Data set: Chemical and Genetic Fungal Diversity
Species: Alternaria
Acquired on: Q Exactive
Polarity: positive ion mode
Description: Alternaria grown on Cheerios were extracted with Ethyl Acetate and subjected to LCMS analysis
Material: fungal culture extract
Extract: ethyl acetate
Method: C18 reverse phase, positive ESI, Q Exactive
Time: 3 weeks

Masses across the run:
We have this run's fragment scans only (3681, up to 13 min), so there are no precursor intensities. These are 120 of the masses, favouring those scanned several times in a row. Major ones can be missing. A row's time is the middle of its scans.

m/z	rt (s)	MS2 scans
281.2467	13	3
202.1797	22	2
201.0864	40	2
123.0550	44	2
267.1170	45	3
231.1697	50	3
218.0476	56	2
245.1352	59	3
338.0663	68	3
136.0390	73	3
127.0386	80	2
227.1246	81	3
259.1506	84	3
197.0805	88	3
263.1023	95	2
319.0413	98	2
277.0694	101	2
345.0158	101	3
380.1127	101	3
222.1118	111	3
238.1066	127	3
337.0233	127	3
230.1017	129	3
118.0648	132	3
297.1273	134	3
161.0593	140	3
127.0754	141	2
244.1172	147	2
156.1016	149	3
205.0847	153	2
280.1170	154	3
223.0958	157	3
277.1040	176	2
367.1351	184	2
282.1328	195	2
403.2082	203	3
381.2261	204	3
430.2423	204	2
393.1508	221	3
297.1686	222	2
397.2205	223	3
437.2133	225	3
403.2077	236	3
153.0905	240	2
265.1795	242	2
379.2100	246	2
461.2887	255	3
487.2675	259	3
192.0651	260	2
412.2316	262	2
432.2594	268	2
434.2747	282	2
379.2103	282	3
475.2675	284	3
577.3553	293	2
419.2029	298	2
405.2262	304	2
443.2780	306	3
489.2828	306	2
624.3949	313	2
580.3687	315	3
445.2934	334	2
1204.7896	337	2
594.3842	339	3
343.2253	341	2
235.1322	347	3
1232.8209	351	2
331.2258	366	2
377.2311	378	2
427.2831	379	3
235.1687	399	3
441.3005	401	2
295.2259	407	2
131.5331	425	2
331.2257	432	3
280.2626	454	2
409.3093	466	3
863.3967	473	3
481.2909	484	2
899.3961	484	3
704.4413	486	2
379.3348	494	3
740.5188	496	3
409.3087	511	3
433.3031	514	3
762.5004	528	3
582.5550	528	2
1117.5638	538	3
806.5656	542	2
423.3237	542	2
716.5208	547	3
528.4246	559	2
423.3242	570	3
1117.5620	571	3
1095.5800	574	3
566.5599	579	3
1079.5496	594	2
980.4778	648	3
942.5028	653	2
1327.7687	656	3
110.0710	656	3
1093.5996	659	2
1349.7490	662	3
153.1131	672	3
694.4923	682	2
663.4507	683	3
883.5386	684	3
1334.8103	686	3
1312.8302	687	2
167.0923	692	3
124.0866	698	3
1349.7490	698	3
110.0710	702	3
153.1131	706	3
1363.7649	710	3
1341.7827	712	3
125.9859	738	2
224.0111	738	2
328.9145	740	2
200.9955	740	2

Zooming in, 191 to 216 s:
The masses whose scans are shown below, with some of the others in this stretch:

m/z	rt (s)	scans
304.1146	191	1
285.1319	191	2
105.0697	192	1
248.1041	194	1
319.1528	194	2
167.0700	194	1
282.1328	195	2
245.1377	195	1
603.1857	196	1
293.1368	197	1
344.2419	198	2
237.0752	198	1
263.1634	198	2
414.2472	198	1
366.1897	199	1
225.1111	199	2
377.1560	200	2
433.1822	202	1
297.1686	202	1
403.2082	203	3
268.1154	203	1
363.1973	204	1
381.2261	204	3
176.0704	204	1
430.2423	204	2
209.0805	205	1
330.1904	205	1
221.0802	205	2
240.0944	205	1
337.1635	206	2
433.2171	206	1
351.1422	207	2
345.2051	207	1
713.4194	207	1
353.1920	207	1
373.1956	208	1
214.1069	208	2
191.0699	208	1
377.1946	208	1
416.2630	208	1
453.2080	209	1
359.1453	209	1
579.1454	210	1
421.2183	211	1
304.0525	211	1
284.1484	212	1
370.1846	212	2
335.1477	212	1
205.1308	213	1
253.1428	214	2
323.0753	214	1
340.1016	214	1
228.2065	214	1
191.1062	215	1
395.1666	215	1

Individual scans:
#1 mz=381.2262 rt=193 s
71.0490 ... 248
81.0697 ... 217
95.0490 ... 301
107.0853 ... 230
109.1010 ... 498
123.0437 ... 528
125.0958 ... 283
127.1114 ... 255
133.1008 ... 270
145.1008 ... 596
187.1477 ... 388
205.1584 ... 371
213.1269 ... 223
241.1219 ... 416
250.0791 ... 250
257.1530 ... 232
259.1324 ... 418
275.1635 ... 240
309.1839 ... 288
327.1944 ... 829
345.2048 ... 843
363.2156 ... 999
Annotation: The ion is C21H33O6+.
Assigned peaks: 71.0490 = C4H7O+ | 81.0697 = C6H9+ | 95.0490 = C6H7O+ | 107.0853 = C8H11+ | 109.1010 = C8H13+ | 123.0437 = C7H7O2+ | 125.0958 = C8H13O+ | 127.1114 = C8H15O+ | 133.1008 = C10H13+ | 145.1008 = C11H13+ | 187.1477 = C14H19+ (loss of C7H14O6) | 205.1584 = C14H21O+ (loss of C7H12O5) | 275.1635 = C17H23O3+ (loss of C4H10O3) | 309.1839 = C21H25O2+ | 327.1944 = C21H27O3+ (loss of 3 H2O) | 345.2048 = C21H29O4+ (loss of 2 H2O) | 363.2156 = C21H31O5+ (loss of H2O)

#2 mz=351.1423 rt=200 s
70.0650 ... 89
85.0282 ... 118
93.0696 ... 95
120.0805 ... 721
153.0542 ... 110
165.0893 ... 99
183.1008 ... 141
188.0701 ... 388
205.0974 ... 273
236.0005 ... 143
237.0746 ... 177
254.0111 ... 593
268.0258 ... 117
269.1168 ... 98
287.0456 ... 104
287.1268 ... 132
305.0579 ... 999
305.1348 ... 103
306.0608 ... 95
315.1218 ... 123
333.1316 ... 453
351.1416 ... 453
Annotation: Losses from the precursor: H2O to 333.1316, 2 H2O to 315.1218, CH2O2 + H2O to 287.1268. Low-mass fragments fit 153.0542 C8H9O3+, 120.0805 C8H10N+, 93.0696 C7H9+, 85.0282 C4H5O2+, 70.0650 C4H8N+.

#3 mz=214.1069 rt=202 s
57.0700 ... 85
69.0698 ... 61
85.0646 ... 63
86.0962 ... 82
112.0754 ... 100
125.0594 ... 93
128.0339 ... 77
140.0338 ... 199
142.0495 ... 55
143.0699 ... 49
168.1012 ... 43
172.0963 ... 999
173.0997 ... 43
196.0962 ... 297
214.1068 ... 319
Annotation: Likely formula C10H15NO4 ([M+H]+, ion C10H16NO4+).
Assigned peaks: 57.0700 = C4H9+ (loss of C6H7NO4) | 69.0698 = C5H9+ (loss of C5H7NO4) | 85.0646 = C5H9O+ (loss of C5H7NO3) | 86.0962 = C5H12N+ (loss of C5H4O4) | 112.0754 = C6H10NO+ (loss of C4H6O3) | 125.0594 = C7H9O2+ (loss of C3H7NO2) | 128.0339 = C5H6NO3+ (loss of C5H10O) | 140.0338 = C6H6NO3+ (loss of C4H10O) | 142.0495 = C6H8NO3+ (loss of C4H8O) | 143.0699 = C7H11O3+ (loss of C3H5NO) | 168.1012 = C9H14NO2+ (loss of CH2O2) | 172.0963 = C8H14NO3+ (loss of C2H2O) | 196.0962 = C10H14NO3+ (loss of H2O) | 214.1068 = C10H16NO4+ (precursor)

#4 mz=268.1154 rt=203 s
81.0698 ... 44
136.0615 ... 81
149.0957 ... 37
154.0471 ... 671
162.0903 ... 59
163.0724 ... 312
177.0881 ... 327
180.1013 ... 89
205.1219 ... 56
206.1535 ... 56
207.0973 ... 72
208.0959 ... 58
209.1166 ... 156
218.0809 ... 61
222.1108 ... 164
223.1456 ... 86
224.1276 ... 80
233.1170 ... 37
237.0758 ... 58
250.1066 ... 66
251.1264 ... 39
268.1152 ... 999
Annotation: Losses from the precursor: CH2O2 to 222.1108. Low-mass fragments fit 136.0615 C5H6N5+, 81.0698 C6H9+.

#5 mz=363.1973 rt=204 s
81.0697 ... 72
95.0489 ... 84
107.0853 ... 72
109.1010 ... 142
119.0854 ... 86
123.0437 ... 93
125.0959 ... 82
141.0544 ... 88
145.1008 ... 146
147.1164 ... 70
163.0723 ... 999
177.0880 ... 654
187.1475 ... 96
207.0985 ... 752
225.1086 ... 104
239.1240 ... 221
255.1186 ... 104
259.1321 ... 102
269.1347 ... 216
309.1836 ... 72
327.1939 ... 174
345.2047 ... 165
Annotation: Likely formula C13H26N6O6 ([M+H]+, ion C13H27N6O6+).
Ranked candidates for C13H26N6O6 [M+H]+: 0.20 COCN(COC)c1nc(N(CO)CO)nc(N(COC)COC)n1 | 0.19 COCN(CO)c1nc(N(CO)COC)nc(N(COC)COC)n1 | 0.61 other
Assigned peaks: 81.0697 = C6H9+ | 95.0489 = C6H7O+ | 107.0853 = C8H11+ | 109.1010 = C8H13+ | 119.0854 = C9H11+ | 123.0437 = C7H7O2+ | 125.0959 = C8H13O+ | 141.0544 = C7H9O3+ | 163.0723 = C6H7N6+ | 177.0880 = C7H9N6+ | 239.1240 = C8H19N2O6+ (loss of C5H8N4) | 269.1347 = C10H17N6O3+

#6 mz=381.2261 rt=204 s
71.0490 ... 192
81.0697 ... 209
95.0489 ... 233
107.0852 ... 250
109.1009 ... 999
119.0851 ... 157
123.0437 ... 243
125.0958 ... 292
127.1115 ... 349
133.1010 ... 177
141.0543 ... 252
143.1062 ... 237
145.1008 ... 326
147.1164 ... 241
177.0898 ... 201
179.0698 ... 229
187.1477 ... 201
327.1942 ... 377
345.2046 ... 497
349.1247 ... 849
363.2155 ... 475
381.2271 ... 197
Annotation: Losses from the precursor: H2O to 363.2155, 2 H2O to 345.2046, 3 H2O to 327.1942. Low-mass fragments fit 147.1164 C11H15+, 145.1008 C11H13+, 143.1062 C8H15O2+, 141.0543 C7H9O3+, 133.1010 C10H13+, 127.1115 C8H15O+, 125.0958 C8H13O+, 123.0437 C7H7O2+, 119.0851 C9H11+, 109.1009 C8H13+, 107.0852 C8H11+, 95.0489 C6H7O+, 81.0697 C6H9+, 71.0490 C4H7O+.

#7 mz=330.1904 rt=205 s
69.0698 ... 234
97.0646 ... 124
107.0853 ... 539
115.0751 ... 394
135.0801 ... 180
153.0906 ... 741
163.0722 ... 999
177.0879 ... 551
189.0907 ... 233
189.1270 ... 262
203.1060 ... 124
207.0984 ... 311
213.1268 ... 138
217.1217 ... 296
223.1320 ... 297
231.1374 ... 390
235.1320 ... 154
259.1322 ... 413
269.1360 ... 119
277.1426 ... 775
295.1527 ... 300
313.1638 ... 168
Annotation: Likely formula C16H24O6 ([M+NH4]+, ion C16H28NO6+).
Assigned peaks: 69.0698 = C5H9+ | 97.0646 = C6H9O+ | 107.0853 = C8H11+ | 115.0751 = C6H11O2+ | 135.0801 = C9H11O+ (loss of C7H17NO5) | 153.0906 = C9H13O2+ (loss of C7H15NO4) | 189.1270 = C13H17O+ | 203.1060 = C13H15O2+ | 213.1268 = C15H17O+ | 217.1217 = C14H17O2+ | 223.1320 = C13H19O3+ (loss of C3H9NO3) | 231.1374 = C15H19O2+ | 235.1320 = C14H19O3+ | 259.1322 = C16H19O3+ | 277.1426 = C16H21O4+ (loss of 2 H2O + NH3) | 295.1527 = C16H23O5+ (loss of H2O + NH3) | 313.1638 = C16H25O6+ (loss of NH3)

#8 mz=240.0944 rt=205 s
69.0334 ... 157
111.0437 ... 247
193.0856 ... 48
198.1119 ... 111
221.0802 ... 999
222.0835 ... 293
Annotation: Likely formula C12H14O5 ([M+H]+, ion C12H15O5+). The selected precursor is its M+1 isotope peak.

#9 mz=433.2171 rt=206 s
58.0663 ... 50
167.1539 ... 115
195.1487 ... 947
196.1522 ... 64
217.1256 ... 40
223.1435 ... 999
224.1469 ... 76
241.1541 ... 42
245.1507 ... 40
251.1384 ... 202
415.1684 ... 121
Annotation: Low-mass fragments fit 167.1539 C10H19N2+. Tentative formulas, best first: C20H37N2O4S2+, score 0.12.

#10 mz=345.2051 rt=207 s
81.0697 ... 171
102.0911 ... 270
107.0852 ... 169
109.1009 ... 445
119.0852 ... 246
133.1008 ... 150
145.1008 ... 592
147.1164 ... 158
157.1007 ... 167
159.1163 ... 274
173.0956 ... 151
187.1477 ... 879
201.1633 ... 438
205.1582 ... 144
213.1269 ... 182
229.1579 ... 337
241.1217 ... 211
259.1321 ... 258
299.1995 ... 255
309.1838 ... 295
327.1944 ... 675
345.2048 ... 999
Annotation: The ion is C21H29O4+.
Assigned peaks: 81.0697 = C6H9+ | 107.0852 = C8H11+ | 109.1009 = C8H13+ | 119.0852 = C9H11+ | 133.1008 = C10H13+ | 145.1008 = C11H13+ | 147.1164 = C11H15+ (loss of C10H14O4) | 157.1007 = C12H13+ (loss of C9H16O4) | 159.1163 = C12H15+ (loss of C9H14O4) | 173.0956 = C12H13O+ (loss of C9H16O3) | 187.1477 = C14H19+ (loss of C7H10O4) | 201.1633 = C15H21+ (loss of C6H8O4) | 205.1582 = C14H21O+ (loss of C7H8O3) | 213.1269 = C15H17O+ (loss of C6H12O3) | 229.1579 = C16H21O+ (loss of C5H8O3) | 241.1217 = C16H17O2+ (loss of C5H12O2) | 259.1321 = C16H19O3+ (loss of C5H10O) | 299.1995 = C20H27O2+ (loss of CH2O2) | 309.1838 = C21H25O2+ (loss of 2 H2O) | 327.1944 = C21H27O3+ (loss of H2O) | 345.2048 = C21H29O4+ (precursor)

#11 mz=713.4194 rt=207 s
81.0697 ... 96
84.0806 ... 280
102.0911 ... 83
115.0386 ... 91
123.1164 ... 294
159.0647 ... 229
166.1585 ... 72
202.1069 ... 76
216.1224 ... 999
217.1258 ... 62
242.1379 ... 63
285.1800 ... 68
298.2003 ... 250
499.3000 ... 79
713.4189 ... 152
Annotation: Tentative composition C36H61N2O12+.
Assigned peaks: 81.0697 = C6H9+ | 84.0806 = C5H10N+ | 102.0911 = C5H12NO+ | 115.0386 = C5H7O3+ | 123.1164 = C9H15+ | 159.0647 = C7H11O4+ | 166.1585 = C11H20N+ | 202.1069 = C9H16NO4+ | 216.1224 = C10H18NO4+ | 242.1379 = C12H20NO4+ | 285.1800 = C14H25N2O4+ | 298.2003 = C16H28NO4+ | 499.3000 = C25H43N2O8+ | 713.4189 = C36H61N2O12+ (precursor)

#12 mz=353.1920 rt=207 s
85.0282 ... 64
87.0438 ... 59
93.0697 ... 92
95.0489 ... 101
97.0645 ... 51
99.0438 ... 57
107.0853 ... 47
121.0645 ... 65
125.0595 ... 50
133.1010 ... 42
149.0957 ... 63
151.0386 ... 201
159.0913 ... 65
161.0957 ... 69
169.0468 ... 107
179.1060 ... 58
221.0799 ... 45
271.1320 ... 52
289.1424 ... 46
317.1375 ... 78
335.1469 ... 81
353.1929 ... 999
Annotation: Tentative composition C17H30NaO6+. This ion alone may not settle the call.
Assigned peaks: 85.0282 = C4H5O2+ | 87.0438 = C4H7O2+ | 93.0697 = C7H9+ | 95.0489 = C6H7O+ | 97.0645 = C6H9O+ | 99.0438 = C5H7O2+ | 107.0853 = C8H11+ | 121.0645 = C8H9O+ | 125.0595 = C7H9O2+ | 133.1010 = C10H13+ | 149.0957 = C10H13O+ | 151.0386 = C8H7O3+ | 161.0957 = C11H13O+ | 169.0468 = C6H10NaO4+ (loss of C11H20O2) | 179.1060 = C11H15O2+ | 353.1929 = C17H30NaO6+ (precursor)

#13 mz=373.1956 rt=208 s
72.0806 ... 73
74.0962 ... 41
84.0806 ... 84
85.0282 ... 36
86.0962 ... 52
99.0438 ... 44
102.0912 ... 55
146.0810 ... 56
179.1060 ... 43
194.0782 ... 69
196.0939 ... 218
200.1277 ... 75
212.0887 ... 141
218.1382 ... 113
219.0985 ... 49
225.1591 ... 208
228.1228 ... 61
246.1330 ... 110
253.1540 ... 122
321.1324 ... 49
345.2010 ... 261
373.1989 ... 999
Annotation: Losses from the precursor: CO to 345.2010. Tentative formulas, best first: C17H29N2O7+, score 0.67. Assuming C17H29N2O7+: fragments: 345.2010 C16H29N2O6+, 253.1540 C13H21N2O3+, 246.1330 C11H20NO5+, 228.1228 C11H18NO4+, 225.1591 C12H21N2O2+, 218.1382 C10H20NO4+, 200.1277 C10H18NO3+, 179.1060 C11H15O2+, 146.0810 C6H12NO3+, 102.0912 C5H12NO+, 99.0438 C5H7O2+, 86.0962 C5H12N+, 85.0282 C4H5O2+, 84.0806 C5H10N+, 74.0962 C4H12N+, 72.0806 C4H10N+.

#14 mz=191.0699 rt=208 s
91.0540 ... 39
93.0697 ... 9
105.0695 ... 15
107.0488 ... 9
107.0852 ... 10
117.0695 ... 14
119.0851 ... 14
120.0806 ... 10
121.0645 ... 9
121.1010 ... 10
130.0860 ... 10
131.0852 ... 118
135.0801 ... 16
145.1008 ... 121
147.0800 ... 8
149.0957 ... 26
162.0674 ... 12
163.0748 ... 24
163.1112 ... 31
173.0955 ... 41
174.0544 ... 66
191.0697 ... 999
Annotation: The ion is C11H11O3+. This scan alone may not settle the call.

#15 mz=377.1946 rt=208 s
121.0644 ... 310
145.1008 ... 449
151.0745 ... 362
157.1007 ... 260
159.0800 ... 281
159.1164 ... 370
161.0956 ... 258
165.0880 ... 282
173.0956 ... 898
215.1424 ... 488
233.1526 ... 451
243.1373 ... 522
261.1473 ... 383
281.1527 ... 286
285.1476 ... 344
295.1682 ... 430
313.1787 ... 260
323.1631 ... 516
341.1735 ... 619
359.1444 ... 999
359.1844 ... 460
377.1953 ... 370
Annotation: Likely formula C21H28O6 ([M+H]+, ion C21H29O6+).
Ranked candidates for C21H28O6 [M+H]+: 0.11 CC12OC=C3CCC4C(C(=O)OC(CO1)C32)C(O)C=C1CC(O)CCC14C | 0.06 CC12CCC(O)CC1=CCC1C(=O)OC3COC4(C)OC=C(CCC12)C34O | 0.83 other
Assigned peaks: 121.0644 = C8H9O+ | 145.1008 = C11H13+ | 151.0745 = C9H11O2+ | 157.1007 = C12H13+ | 159.0800 = C11H11O+ | 159.1164 = C12H15+ | 161.0956 = C11H13O+ | 173.0956 = C12H13O+ | 215.1424 = C15H19O+ (loss of C6H10O5) | 233.1526 = C15H21O2+ (loss of C6H8O4) | 243.1373 = C16H19O2+ (loss of C5H10O4) | 261.1473 = C16H21O3+ (loss of C5H8O3) | 281.1527 = C19H21O2+ | 285.1476 = C18H21O3+ (loss of C3H8O3) | 295.1682 = C20H23O2+ | 313.1787 = C20H25O3+ (loss of CH2O2 + H2O) | 323.1631 = C21H23O3+ (loss of 3 H2O) | 341.1735 = C21H25O4+ (loss of 2 H2O) | 359.1844 = C21H27O5+ (loss of H2O) | 377.1953 = C21H29O6+ (precursor)

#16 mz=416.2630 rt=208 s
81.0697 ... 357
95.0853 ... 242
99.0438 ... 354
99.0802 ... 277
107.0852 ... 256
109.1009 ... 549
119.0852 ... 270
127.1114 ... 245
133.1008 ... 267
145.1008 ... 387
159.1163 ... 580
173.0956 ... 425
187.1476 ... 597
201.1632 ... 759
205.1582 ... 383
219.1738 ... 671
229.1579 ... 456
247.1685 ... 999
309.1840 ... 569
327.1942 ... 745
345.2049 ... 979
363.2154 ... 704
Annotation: Tentative composition C21H38NO7+.
Assigned peaks: 81.0697 = C6H9+ | 95.0853 = C7H11+ | 99.0438 = C5H7O2+ | 99.0802 = C6H11O+ | 107.0852 = C8H11+ | 109.1009 = C8H13+ | 119.0852 = C9H11+ | 127.1114 = C8H15O+ | 133.1008 = C10H13+ | 145.1008 = C11H13+ | 159.1163 = C12H15+ | 173.0956 = C12H13O+ | 187.1476 = C14H19+ | 201.1632 = C15H21+ | 205.1582 = C14H21O+ | 219.1738 = C15H23O+ (loss of C6H15NO6) | 327.1942 = C21H27O3+ | 345.2049 = C21H29O4+ | 363.2154 = C21H31O5+ (loss of 2 H2O + NH3)

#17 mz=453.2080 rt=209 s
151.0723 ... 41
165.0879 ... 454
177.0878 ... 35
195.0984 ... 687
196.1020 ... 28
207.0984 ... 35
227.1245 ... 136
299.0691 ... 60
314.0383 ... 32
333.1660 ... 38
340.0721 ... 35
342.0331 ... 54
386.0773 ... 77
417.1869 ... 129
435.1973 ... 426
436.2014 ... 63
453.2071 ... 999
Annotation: Likely formula C21H34O9 ([M+Na]+, ion C21H34NaO9+). This scan alone may not settle the call.
Assigned peaks: 151.0723 = C7H12NaO2+ | 165.0879 = C8H14NaO2+ | 177.0878 = C9H14NaO2+ | 195.0984 = C9H16NaO3+ | 207.0984 = C10H16NaO3+ | 227.1245 = C10H20NaO4+ | 333.1660 = C17H26NaO5+ (loss of C4H8O4) | 435.1973 = C21H32NaO8+ (loss of H2O) | 453.2071 = C21H34NaO9+ (precursor)

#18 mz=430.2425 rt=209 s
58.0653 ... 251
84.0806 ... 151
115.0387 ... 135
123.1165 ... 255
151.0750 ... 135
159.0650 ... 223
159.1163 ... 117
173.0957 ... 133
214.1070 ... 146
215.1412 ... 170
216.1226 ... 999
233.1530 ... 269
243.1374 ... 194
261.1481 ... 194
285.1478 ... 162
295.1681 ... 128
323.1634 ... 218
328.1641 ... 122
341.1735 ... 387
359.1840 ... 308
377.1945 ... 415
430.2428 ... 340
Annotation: Likely COC(=O)CCC(=O)OCCN1C(C)(C)CC(OC(=O)CCC(=O)OC)CC1(C)C (C21H35NO8, [M+H]+). This scan alone may not settle the call.
Ranked candidates for C21H35NO8 [M+H]+: 0.72 COC(=O)CCC(=O)OCCN1C(C)(C)CC(OC(=O)CCC(=O)OC)CC1(C)C | 0.28 other
Assigned peaks: 58.0653 = C3H8N+ | 84.0806 = C5H10N+ tetrahydropyridinium (piperidine type) | 115.0387 = C5H7O3+ | 123.1165 = C9H15+ | 151.0750 = C9H11O2+ | 159.0650 = C7H11O4+ | 159.1163 = C12H15+ | 173.0957 = C12H13O+ | 214.1070 = C10H16NO4+ | 216.1226 = C10H18NO4+ | 233.1530 = C15H21O2+ (loss of C6H15NO6) | 285.1478 = C18H21O3+ | 295.1681 = C20H23O2+ | 341.1735 = C21H25O4+ | 359.1840 = C21H27O5+ | 377.1945 = C21H29O6+ (loss of 2 H2O + NH3) | 430.2428 = C21H36NO8+ (precursor)

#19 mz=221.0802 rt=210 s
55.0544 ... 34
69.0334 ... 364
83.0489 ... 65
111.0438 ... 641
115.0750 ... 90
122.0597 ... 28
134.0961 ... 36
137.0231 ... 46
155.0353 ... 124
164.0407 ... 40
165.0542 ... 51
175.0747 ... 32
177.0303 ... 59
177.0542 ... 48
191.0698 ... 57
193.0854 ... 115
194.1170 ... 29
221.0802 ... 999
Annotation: The ion is C12H13O4+.
Assigned peaks: 55.0544 = C4H7+ (loss of C8H6O4) | 69.0334 = C4H5O+ (loss of C8H8O3) | 83.0489 = C5H7O+ (loss of C7H6O3) | 111.0438 = C6H7O2+ (loss of C6H6O2) | 137.0231 = C7H5O3+ (loss of C5H8O) | 165.0542 = C9H9O3+ (loss of C3H4O) | 175.0747 = C11H11O2+ (loss of CH2O2) | 177.0542 = C10H9O3+ (loss of C2H4O) | 191.0698 = C11H11O3+ (loss of CH2O) | 193.0854 = C11H13O3+ (loss of CO) | 221.0802 = C12H13O4+ (precursor)

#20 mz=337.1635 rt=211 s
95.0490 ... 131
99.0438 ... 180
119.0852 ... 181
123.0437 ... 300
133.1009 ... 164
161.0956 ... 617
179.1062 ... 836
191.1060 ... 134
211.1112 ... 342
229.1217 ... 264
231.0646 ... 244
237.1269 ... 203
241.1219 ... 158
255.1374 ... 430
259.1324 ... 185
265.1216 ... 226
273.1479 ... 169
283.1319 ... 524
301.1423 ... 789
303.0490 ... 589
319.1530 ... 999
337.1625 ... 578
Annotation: Tentative composition C18H25O6+.
Assigned peaks: 95.0490 = C6H7O+ | 99.0438 = C5H7O2+ | 119.0852 = C9H11+ | 123.0437 = C7H7O2+ | 133.1009 = C10H13+ | 161.0956 = C11H13O+ (loss of C7H12O5) | 179.1062 = C11H15O2+ (loss of C7H10O4) | 191.1060 = C12H15O2+ (loss of C6H10O4) | 211.1112 = C15H15O+ | 229.1217 = C15H17O2+ (loss of C3H8O4) | 237.1269 = C17H17O+ | 241.1219 = C16H17O2+ | 255.1374 = C17H19O2+ | 259.1324 = C16H19O3+ (loss of C2H6O3) | 265.1216 = C18H17O2+ | 273.1479 = C17H21O3+ (loss of CH2O2 + H2O) | 283.1319 = C18H19O3+ (loss of 3 H2O) | 301.1423 = C18H21O4+ (loss of 2 H2O) | 319.1530 = C18H23O5+ (loss of H2O) | 337.1625 = C18H25O6+ (precursor)

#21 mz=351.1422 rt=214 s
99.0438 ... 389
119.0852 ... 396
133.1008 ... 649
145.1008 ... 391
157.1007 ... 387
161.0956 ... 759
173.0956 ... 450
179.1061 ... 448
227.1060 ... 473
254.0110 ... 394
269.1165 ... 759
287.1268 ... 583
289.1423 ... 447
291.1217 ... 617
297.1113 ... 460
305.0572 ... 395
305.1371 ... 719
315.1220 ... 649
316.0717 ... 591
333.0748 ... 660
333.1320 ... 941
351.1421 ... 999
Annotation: Likely formula C18H22O7 ([M+H]+, ion C18H23O7+).
Assigned peaks: 99.0438 = C5H7O2+ | 119.0852 = C9H11+ | 133.1008 = C10H13+ | 145.1008 = C11H13+ | 157.1007 = C12H13+ (loss of C6H10O7) | 161.0956 = C11H13O+ (loss of C7H10O6) | 173.0956 = C12H13O+ (loss of C6H10O6) | 179.1061 = C11H15O2+ (loss of C7H8O5) | 227.1060 = C15H15O2+ (loss of C3H8O5) | 269.1165 = C17H17O3+ | 287.1268 = C17H19O4+ (loss of CH2O2 + H2O) | 289.1423 = C17H21O4+ (loss of CH2O3) | 291.1217 = C16H19O5+ (loss of C2H4O2) | 297.1113 = C18H17O4+ (loss of 3 H2O) | 305.1371 = C17H21O5+ (loss of CH2O2) | 315.1220 = C18H19O5+ (loss of 2 H2O) | 333.1320 = C18H21O6+ (loss of H2O) | 351.1421 = C18H23O7+ (precursor)

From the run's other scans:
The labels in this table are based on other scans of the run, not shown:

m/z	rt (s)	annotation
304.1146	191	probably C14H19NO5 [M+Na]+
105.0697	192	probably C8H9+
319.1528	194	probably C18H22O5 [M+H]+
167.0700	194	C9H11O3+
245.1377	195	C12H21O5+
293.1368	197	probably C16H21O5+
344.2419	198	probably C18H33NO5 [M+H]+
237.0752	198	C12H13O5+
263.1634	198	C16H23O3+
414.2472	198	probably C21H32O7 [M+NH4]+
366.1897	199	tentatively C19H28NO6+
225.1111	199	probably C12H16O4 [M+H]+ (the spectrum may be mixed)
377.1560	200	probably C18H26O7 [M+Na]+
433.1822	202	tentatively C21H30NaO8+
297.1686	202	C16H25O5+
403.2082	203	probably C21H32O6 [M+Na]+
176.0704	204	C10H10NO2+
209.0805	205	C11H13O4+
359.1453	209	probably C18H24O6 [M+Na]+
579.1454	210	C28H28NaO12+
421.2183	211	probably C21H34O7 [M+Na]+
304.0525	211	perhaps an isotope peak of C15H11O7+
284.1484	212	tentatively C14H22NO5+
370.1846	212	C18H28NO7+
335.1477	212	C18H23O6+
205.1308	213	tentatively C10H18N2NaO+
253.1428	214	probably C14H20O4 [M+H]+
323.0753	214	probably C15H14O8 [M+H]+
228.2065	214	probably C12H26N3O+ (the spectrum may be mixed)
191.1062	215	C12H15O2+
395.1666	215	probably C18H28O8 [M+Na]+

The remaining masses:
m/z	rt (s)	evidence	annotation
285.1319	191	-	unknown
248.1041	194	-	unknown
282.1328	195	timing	probably [M+H]+ of the molecule that gives 304.1146 (C14H19NO5)
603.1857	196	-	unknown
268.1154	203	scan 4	unknown
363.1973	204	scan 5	probably C13H26N6O6 [M+H]+
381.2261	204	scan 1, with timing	probably [M+H]+ of the molecule that gives 403.2082 (C21H32O6)
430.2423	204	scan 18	likely COC(=O)CCC(=O)OCCN1C(C)(C)CC(OC(=O)CCC(=O)OC)CC1(C)C, C21H35NO8 [M+H]+, usually a lab contaminant
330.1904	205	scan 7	probably C16H24O6 [M+NH4]+
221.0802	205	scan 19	C12H13O4+
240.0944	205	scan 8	perhaps an isotope peak of C12H15O5+
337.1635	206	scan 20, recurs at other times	tentatively C18H25O6+ (perhaps background, or a peak's tail)
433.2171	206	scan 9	unknown
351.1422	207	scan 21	probably C18H22O7 [M+H]+
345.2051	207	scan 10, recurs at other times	C21H29O4+ (perhaps background, or a peak's tail)
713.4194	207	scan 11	tentatively C36H61N2O12+
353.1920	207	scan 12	tentatively C17H30NaO6+
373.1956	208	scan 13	unknown
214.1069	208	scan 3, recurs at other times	probably C10H15NO4 [M+H]+ (perhaps background, or a peak's tail)
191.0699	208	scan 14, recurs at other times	probably C11H11O3+ (perhaps background, or a peak's tail)
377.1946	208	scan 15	probably C21H28O6 [M+H]+
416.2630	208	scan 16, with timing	probably [M+NH4]+ of the molecule that gives 421.2183 (C21H34O7)
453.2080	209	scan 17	probably C21H34O9 [M+Na]+
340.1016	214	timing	probably [M+NH4]+ of the molecule that gives 323.0753 (C15H14O8)

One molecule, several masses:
- At 191 s, 2 masses probably come from one molecule, C14H19NO5: 304.1146 [M+Na]+ and 282.1328 [M+H]+.
- At 203 s, 2 masses probably come from one molecule, C21H32O6: 403.2082 [M+Na]+ and 381.2261 [M+H]+.
- At 211 s, 2 masses probably come from one molecule, C21H34O7: 421.2183 [M+Na]+ and 416.2630 [M+NH4]+.
- At 214 s, 2 masses probably come from one molecule, C15H14O8: 323.0753 [M+H]+ and 340.1016 [M+NH4]+.